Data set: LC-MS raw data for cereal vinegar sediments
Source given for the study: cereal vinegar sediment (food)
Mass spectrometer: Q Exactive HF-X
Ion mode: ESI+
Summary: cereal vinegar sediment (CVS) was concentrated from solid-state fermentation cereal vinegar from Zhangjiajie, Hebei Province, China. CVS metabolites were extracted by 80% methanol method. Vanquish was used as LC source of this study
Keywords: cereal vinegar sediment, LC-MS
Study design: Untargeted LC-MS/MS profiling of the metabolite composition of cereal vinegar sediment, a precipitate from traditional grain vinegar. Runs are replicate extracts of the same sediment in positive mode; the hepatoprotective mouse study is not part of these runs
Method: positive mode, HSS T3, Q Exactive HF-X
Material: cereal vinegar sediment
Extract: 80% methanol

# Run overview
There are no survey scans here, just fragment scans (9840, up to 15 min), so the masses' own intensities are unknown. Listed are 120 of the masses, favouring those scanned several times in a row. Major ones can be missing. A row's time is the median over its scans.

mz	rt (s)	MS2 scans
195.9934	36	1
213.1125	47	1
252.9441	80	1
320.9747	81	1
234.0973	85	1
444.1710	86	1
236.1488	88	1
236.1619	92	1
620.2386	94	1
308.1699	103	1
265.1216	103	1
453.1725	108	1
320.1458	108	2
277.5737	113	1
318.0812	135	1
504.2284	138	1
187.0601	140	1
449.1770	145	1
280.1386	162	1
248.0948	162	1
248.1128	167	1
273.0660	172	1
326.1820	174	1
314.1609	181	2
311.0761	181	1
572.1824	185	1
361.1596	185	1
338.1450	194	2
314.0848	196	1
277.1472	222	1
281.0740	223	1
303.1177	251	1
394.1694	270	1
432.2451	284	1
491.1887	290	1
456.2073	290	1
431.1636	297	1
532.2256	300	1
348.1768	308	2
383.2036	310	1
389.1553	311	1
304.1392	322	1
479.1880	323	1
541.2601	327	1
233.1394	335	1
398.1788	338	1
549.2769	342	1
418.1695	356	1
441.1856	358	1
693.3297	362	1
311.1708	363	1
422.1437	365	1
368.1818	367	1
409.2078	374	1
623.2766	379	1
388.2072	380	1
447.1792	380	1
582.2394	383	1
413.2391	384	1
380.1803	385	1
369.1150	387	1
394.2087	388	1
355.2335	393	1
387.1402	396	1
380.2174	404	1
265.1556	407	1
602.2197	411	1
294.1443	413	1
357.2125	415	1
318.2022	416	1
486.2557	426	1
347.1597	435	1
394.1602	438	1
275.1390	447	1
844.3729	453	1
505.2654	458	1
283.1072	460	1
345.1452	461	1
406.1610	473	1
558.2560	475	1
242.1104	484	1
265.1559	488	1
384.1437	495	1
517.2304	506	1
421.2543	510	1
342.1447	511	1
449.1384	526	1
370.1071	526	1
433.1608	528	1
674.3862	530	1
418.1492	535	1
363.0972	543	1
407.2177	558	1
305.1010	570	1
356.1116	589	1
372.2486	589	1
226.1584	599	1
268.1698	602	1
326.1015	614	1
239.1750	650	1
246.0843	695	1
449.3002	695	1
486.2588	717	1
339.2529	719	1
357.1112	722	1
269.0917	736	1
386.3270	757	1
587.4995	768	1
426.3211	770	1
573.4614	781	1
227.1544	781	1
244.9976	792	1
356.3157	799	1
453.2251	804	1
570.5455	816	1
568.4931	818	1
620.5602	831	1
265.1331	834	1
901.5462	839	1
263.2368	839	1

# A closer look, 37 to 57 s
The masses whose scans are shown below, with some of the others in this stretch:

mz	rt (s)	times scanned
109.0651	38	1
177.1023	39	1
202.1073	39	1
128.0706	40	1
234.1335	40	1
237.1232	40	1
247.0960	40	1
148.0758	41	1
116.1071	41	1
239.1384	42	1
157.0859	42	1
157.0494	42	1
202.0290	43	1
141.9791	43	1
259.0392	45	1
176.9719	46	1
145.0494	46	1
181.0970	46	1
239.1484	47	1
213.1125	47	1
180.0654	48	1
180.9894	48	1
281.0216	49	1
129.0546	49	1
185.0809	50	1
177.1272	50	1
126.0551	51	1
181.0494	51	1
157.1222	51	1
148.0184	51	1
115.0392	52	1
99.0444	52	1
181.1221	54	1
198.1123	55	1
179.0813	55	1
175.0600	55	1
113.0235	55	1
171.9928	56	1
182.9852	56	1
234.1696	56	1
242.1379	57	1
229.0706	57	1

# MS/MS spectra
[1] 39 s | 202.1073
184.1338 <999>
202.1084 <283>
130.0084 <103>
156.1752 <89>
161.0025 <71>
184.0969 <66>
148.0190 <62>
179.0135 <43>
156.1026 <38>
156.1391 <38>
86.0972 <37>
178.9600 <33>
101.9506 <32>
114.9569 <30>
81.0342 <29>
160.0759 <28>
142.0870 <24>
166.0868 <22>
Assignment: Ion formula C9H16NO4+; adduct and structure open. Some main peaks are unassigned, so the spectrum may be mixed.

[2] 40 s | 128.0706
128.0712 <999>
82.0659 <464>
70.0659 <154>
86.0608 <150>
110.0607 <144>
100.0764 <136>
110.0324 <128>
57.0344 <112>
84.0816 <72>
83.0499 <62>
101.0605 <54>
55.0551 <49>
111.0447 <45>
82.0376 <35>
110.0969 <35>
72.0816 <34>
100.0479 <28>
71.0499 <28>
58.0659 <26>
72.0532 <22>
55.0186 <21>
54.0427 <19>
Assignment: Ion formula C6H10NO2+; adduct and structure open. Confidence 0.99.
Peaks: 55.0186 = C3H3O+ (loss of C3H7NO); 55.0551 = C4H7+ (loss of C2H3NO2); 57.0344 = C3H5O+ (loss of C3H5NO); 58.0659 = C3H8N+ (loss of C3H2O2); 70.0659 = C4H8N+ (loss of C2H2O2); 71.0499 = C4H7O+ (loss of C2H3NO); 72.0816 = C4H10N+ (loss of C2O2); 82.0659 = C5H8N+ (loss of CH2O2); 83.0499 = C5H7O+ (loss of CH3NO); 84.0816 = C5H10N+ (loss of CO2); 86.0608 = C4H8NO+ (loss of C2H2O); 100.0764 = C5H10NO+ (loss of CO); 101.0605 = C5H9O2+ (loss of HCN); 110.0607 = C6H8NO+ (loss of H2O); 111.0447 = C6H7O2+ (loss of NH3); 128.0712 = C6H10NO2+ (precursor)

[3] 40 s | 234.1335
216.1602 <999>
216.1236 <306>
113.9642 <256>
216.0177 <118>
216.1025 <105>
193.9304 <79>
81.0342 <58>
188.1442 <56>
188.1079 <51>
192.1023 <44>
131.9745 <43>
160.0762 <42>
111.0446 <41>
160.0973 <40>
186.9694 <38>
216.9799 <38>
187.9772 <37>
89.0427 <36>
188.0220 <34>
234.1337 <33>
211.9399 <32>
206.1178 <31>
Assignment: Ion formula probably C10H20NO5+.

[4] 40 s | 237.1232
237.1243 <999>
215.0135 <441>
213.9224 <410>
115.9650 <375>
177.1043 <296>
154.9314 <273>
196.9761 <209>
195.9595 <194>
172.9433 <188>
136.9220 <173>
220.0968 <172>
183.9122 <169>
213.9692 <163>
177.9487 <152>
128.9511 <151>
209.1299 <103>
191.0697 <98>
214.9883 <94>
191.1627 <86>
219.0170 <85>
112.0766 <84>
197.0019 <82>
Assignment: Ion formula probably C12H17N2O3+. Some main peaks are unassigned, so the spectrum may be mixed.

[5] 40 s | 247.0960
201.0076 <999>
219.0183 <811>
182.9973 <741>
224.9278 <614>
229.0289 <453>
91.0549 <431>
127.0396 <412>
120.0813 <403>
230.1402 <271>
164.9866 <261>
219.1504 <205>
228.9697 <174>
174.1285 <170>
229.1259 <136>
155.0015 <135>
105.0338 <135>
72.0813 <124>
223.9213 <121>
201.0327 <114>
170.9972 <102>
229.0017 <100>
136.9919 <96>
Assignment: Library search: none. No formula scored well. By mass alone: 127.0396 C6H7O3+, 91.0549 C7H7+, 72.0813 C4H10N+.

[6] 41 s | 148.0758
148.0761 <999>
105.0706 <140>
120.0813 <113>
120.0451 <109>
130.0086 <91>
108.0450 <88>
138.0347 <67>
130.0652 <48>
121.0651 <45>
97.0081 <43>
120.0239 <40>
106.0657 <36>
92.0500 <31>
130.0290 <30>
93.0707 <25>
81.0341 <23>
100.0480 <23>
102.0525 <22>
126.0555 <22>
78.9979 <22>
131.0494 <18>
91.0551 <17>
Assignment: Ion formula C9H10NO+; adduct and structure open. Confidence 0.99.
Peaks: 81.0341 = C5H5O+ (loss of C4H5N); 91.0551 = C7H7+ (loss of C2H3NO); 92.0500 = C6H6N+ (loss of C3H4O); 93.0707 = C7H9+ (loss of C2HNO); 105.0706 = C8H9+ (loss of HNCO); 106.0657 = C7H8N+ (loss of C2H2O); 108.0450 = C6H6NO+ (loss of C3H4); 120.0451 = C7H6NO+ (loss of C2H4); 120.0813 = C8H10N+ (loss of CO); 121.0651 = C8H9O+ (loss of HCN); 130.0652 = C9H8N+ (loss of H2O); 131.0494 = C9H7O+ (loss of NH3); 148.0761 = C9H10NO+ (precursor)

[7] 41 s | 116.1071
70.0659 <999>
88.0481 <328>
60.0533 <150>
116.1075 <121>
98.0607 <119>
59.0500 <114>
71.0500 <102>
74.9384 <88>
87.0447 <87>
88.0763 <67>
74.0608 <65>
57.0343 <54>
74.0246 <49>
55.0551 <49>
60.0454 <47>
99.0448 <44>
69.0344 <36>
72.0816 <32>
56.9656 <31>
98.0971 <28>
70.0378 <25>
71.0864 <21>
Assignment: Ion formula C6H14NO+; adduct and structure open. Confidence 0.99.
Peaks: 55.0551 = C4H7+ (loss of C2H7NO); 57.0343 = C3H5O+ (loss of C3H9N); 59.0500 = C3H7O+ (loss of C3H7N); 60.0454 = C2H6NO+ (loss of C4H8); 70.0659 = C4H8N+ (loss of C2H6O); 71.0500 = C4H7O+ (loss of C2H7N); 74.0608 = C3H8NO+ (loss of C3H6); 88.0763 = C4H10NO+ (loss of C2H4); 116.1075 = C6H14NO+ (precursor)

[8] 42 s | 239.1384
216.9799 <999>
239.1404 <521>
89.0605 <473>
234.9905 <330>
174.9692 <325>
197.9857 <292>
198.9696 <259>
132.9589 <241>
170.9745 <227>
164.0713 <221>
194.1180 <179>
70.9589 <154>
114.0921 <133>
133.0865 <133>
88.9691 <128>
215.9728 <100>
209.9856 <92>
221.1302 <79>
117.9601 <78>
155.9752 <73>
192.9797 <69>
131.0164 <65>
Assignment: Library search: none. No formula scored well. Losses from the precursor: CH3NO to 194.1180. By mass alone: 133.0865 C6H13O3+, 114.0921 C6H12NO+, 89.0605 C4H9O2+.

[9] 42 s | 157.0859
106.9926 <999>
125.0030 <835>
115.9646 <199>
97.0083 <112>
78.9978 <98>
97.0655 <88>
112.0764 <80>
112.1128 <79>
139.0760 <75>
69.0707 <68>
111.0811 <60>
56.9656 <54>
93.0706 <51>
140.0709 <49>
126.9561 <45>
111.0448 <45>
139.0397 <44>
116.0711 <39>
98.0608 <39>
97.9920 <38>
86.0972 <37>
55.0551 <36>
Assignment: Ion formula probably C8H13O3+. Some main peaks are unassigned, so the spectrum may be mixed.

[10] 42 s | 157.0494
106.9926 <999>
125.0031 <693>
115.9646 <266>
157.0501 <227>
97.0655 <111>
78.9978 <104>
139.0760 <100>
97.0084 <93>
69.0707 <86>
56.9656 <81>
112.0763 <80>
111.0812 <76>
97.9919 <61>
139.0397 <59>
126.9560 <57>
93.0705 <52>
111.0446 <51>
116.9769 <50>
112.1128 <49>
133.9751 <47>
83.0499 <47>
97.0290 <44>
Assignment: Ion formula probably C7H9O4+. The call may need more than this one scan. Some main peaks are unassigned, so the spectrum may be mixed.

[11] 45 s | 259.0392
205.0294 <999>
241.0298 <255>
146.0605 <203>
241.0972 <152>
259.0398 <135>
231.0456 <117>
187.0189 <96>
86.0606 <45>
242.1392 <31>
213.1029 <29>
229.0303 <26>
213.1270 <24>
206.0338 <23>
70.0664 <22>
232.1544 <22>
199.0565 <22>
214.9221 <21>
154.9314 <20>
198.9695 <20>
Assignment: Likely metal adduct ion. Confidence 0.61.

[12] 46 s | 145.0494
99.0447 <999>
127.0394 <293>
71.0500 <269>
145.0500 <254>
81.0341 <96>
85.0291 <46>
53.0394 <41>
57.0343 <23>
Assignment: Ion formula C6H9O4+; adduct and structure open. Confidence 1.00.
Peaks: 53.0394 = C4H5+ (loss of C2H4O4); 71.0500 = C4H7O+ (loss of C2H2O3); 81.0341 = C5H5O+ (loss of CH2O2 + H2O); 85.0291 = C4H5O2+ (loss of C2H4O2); 99.0447 = C5H7O2+ (loss of CH2O2); 127.0394 = C6H7O3+ (loss of H2O); 145.0500 = C6H9O4+ (precursor)

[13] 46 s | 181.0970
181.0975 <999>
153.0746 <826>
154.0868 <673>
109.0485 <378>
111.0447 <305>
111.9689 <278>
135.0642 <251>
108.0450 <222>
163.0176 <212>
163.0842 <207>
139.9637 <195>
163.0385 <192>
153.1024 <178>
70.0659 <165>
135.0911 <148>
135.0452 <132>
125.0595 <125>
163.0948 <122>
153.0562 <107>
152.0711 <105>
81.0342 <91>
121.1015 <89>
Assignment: Ion formula C9H13N2O2+; adduct and structure open.

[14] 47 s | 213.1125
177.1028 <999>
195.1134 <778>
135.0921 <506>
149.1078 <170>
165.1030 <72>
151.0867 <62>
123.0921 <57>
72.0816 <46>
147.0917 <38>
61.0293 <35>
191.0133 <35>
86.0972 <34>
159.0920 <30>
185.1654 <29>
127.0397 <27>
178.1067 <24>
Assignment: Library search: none. No formula scored well. By mass alone: 165.1030 C9H13N2O+, 149.1078 C9H13N2+, 135.0921 C8H11N2+, 123.0921 C7H11N2+.

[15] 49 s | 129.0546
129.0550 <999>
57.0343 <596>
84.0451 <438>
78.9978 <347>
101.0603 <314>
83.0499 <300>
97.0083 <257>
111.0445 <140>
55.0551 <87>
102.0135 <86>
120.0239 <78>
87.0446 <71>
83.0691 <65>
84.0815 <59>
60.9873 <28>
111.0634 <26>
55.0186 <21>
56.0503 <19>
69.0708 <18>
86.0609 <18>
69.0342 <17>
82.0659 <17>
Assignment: Ion formula C6H9O3+; adduct and structure open. Confidence 0.99.
Peaks: 55.0551 = C4H7+ (loss of C2H2O3); 57.0343 = C3H5O+ (loss of C3H4O2); 83.0499 = C5H7O+ (loss of CH2O2); 87.0446 = C4H7O2+ (loss of C2H2O); 101.0603 = C5H9O2+ (loss of CO); 111.0445 = C6H7O2+ (loss of H2O); 129.0550 = C6H9O3+ (precursor)

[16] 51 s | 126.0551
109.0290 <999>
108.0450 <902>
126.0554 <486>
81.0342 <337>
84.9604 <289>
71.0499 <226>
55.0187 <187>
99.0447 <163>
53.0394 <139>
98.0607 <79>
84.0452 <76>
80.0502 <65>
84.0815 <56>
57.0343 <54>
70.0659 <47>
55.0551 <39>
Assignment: Ion formula C6H8NO2+; adduct and structure open. Confidence 0.99.
Peaks: 53.0394 = C4H5+ (loss of C2H3NO2); 55.0187 = C3H3O+ (loss of C3H5NO); 57.0343 = C3H5O+ (loss of C3H3NO); 70.0659 = C4H8N+ (loss of C2O2); 71.0499 = C4H7O+ (loss of C2HNO); 80.0502 = C5H6N+ (loss of CH2O2); 81.0342 = C5H5O+ (loss of CH3NO); 84.0452 = C4H6NO+ (loss of C2H2O); 98.0607 = C5H8NO+ (loss of CO); 99.0447 = C5H7O2+ (loss of HCN); 108.0450 = C6H6NO+ (loss of H2O); 109.0290 = C6H5O2+ (loss of NH3); 126.0554 = C6H8NO2+ (precursor)

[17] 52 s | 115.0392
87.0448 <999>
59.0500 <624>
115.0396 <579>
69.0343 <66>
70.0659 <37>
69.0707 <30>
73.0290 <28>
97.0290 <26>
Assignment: C5H7O3+; most likely C5H6O3 as [M+H]+. No structure assigned. Confidence 0.91.
Peaks: 59.0500 = C3H7O+ (loss of C2O2); 69.0343 = C4H5O+ (loss of CH2O2); 87.0448 = C4H7O2+ (loss of CO); 115.0396 = C5H7O3+ (precursor)

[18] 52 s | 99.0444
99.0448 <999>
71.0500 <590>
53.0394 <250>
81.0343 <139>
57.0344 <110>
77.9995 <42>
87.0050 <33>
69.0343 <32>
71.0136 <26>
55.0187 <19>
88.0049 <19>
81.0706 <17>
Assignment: Ion formula C5H7O2+; adduct and structure open. Confidence 1.00.
Peaks: 53.0394 = C4H5+ (loss of CH2O2); 57.0344 = C3H5O+ (loss of C2H2O); 69.0343 = C4H5O+ (loss of CH2O); 71.0136 = C3H3O2+ (loss of C2H4); 71.0500 = C4H7O+ (loss of CO); 81.0343 = C5H5O+ (loss of H2O); 99.0448 = C5H7O2+ (precursor)
Ranked candidates for C5H6O2 [M+H]+: Furfuryl alcohol, OCc1ccco1, p=15%; 2-oxopent-3-enal, CC=CC(=O)C=O, p=6%; 2H-pyran-5-one, O=C1C=CCOC1, p=3%; not listed, p=76%

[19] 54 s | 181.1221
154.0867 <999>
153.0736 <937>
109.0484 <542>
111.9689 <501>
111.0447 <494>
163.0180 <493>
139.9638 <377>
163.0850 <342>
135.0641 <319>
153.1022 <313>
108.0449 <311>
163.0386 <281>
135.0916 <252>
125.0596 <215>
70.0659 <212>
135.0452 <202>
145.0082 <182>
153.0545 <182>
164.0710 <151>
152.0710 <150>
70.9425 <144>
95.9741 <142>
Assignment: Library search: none. No formula scored well. Losses from the precursor: C4H8 to 125.0596. By mass alone: 111.0447 C6H7O2+, 108.0449 C6H6NO+.

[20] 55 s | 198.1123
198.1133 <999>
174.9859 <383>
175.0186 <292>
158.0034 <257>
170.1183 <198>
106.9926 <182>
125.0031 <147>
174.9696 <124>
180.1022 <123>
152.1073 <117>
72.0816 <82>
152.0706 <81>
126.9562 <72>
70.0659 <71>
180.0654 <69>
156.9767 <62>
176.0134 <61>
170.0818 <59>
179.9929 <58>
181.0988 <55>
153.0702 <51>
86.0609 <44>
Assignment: Ion formula probably C10H16NO3+.

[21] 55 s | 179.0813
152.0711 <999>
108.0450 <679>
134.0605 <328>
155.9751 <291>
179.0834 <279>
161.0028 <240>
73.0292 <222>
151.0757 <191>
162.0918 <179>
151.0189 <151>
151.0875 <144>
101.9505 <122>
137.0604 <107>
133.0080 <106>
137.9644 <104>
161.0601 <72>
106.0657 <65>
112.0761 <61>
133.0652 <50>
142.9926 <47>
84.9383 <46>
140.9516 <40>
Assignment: Ion formula C9H11N2O2+; adduct and structure open. Confidence 0.98.
Peaks: 73.0292 = C3H5O2+ (loss of C6H6N2); 106.0657 = C7H8N+ (loss of C2H3NO2); 108.0450 = C6H6NO+ (loss of C3H5NO); 112.0761 = C6H10NO+ (loss of C3HNO); 134.0605 = C8H8NO+ (loss of CH3NO); 137.0604 = C8H9O2+ (loss of CH2N2); 151.0875 = C8H11N2O+ (loss of CO); 152.0711 = C8H10NO2+ (loss of HCN); 179.0834 = C9H11N2O2+ (precursor)

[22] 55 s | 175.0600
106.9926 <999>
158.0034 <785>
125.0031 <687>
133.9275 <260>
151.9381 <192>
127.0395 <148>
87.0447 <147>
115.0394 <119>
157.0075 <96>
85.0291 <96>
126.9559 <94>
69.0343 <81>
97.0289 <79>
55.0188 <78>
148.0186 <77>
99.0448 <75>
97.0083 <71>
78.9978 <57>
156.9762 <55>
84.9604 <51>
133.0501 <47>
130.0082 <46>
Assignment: C7H11O5+; most likely C7H10O5 as [M+H]+. No structure assigned. Some main peaks are unassigned, so the spectrum may be mixed.

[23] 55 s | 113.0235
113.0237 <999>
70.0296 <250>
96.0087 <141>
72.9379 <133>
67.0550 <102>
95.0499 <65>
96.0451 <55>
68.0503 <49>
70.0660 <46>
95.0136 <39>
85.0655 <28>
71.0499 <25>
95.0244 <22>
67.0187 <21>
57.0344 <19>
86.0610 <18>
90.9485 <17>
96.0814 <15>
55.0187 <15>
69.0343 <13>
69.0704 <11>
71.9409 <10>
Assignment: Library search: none. No formula scored well. Losses from the precursor: H2O to 95.0136. By mass alone: 95.0136 C5H3O2+, 69.0343 C4H5O+, 67.0187 C4H3O+.

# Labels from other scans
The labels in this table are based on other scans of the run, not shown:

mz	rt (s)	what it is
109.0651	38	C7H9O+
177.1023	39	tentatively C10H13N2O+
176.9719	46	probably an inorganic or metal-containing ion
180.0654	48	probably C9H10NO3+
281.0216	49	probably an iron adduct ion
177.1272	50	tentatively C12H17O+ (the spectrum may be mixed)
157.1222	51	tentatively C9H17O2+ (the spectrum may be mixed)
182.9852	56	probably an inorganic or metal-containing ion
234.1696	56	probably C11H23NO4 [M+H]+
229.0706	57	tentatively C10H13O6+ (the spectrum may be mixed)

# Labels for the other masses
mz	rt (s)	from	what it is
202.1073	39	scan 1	probably C9H16NO4+ (the spectrum may be mixed)
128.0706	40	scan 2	C6H10NO2+
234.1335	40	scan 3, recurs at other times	tentatively C10H20NO5+ (perhaps background, or a peak's tail)
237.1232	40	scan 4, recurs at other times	tentatively C12H17N2O3+ (the spectrum may be mixed) (perhaps background, or a peak's tail)
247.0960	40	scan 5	unlabelled
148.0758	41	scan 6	C9H10NO+
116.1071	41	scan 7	C6H14NO+
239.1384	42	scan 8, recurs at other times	unlabelled (perhaps background, or a peak's tail)
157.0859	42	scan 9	tentatively C8H13O3+ (the spectrum may be mixed)
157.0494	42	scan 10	tentatively C7H9O4+ (the spectrum may be mixed)
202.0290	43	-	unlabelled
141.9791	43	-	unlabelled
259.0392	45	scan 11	probably a metal adduct ion
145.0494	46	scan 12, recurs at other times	C6H9O4+ (perhaps background, or a peak's tail)
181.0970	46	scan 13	probably C9H13N2O2+
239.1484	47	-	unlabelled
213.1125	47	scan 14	unlabelled
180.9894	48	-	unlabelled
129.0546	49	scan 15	C6H9O3+
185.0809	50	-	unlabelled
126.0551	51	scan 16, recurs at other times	C6H8NO2+ (perhaps background, or a peak's tail)
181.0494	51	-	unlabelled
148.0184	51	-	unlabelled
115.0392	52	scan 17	probably C5H6O3 [M+H]+
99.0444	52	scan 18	C5H7O2+
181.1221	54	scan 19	unlabelled
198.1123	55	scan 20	tentatively C10H16NO3+
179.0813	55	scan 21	C9H11N2O2+
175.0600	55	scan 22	probably C7H10O5 [M+H]+ (the spectrum may be mixed)
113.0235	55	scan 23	unlabelled
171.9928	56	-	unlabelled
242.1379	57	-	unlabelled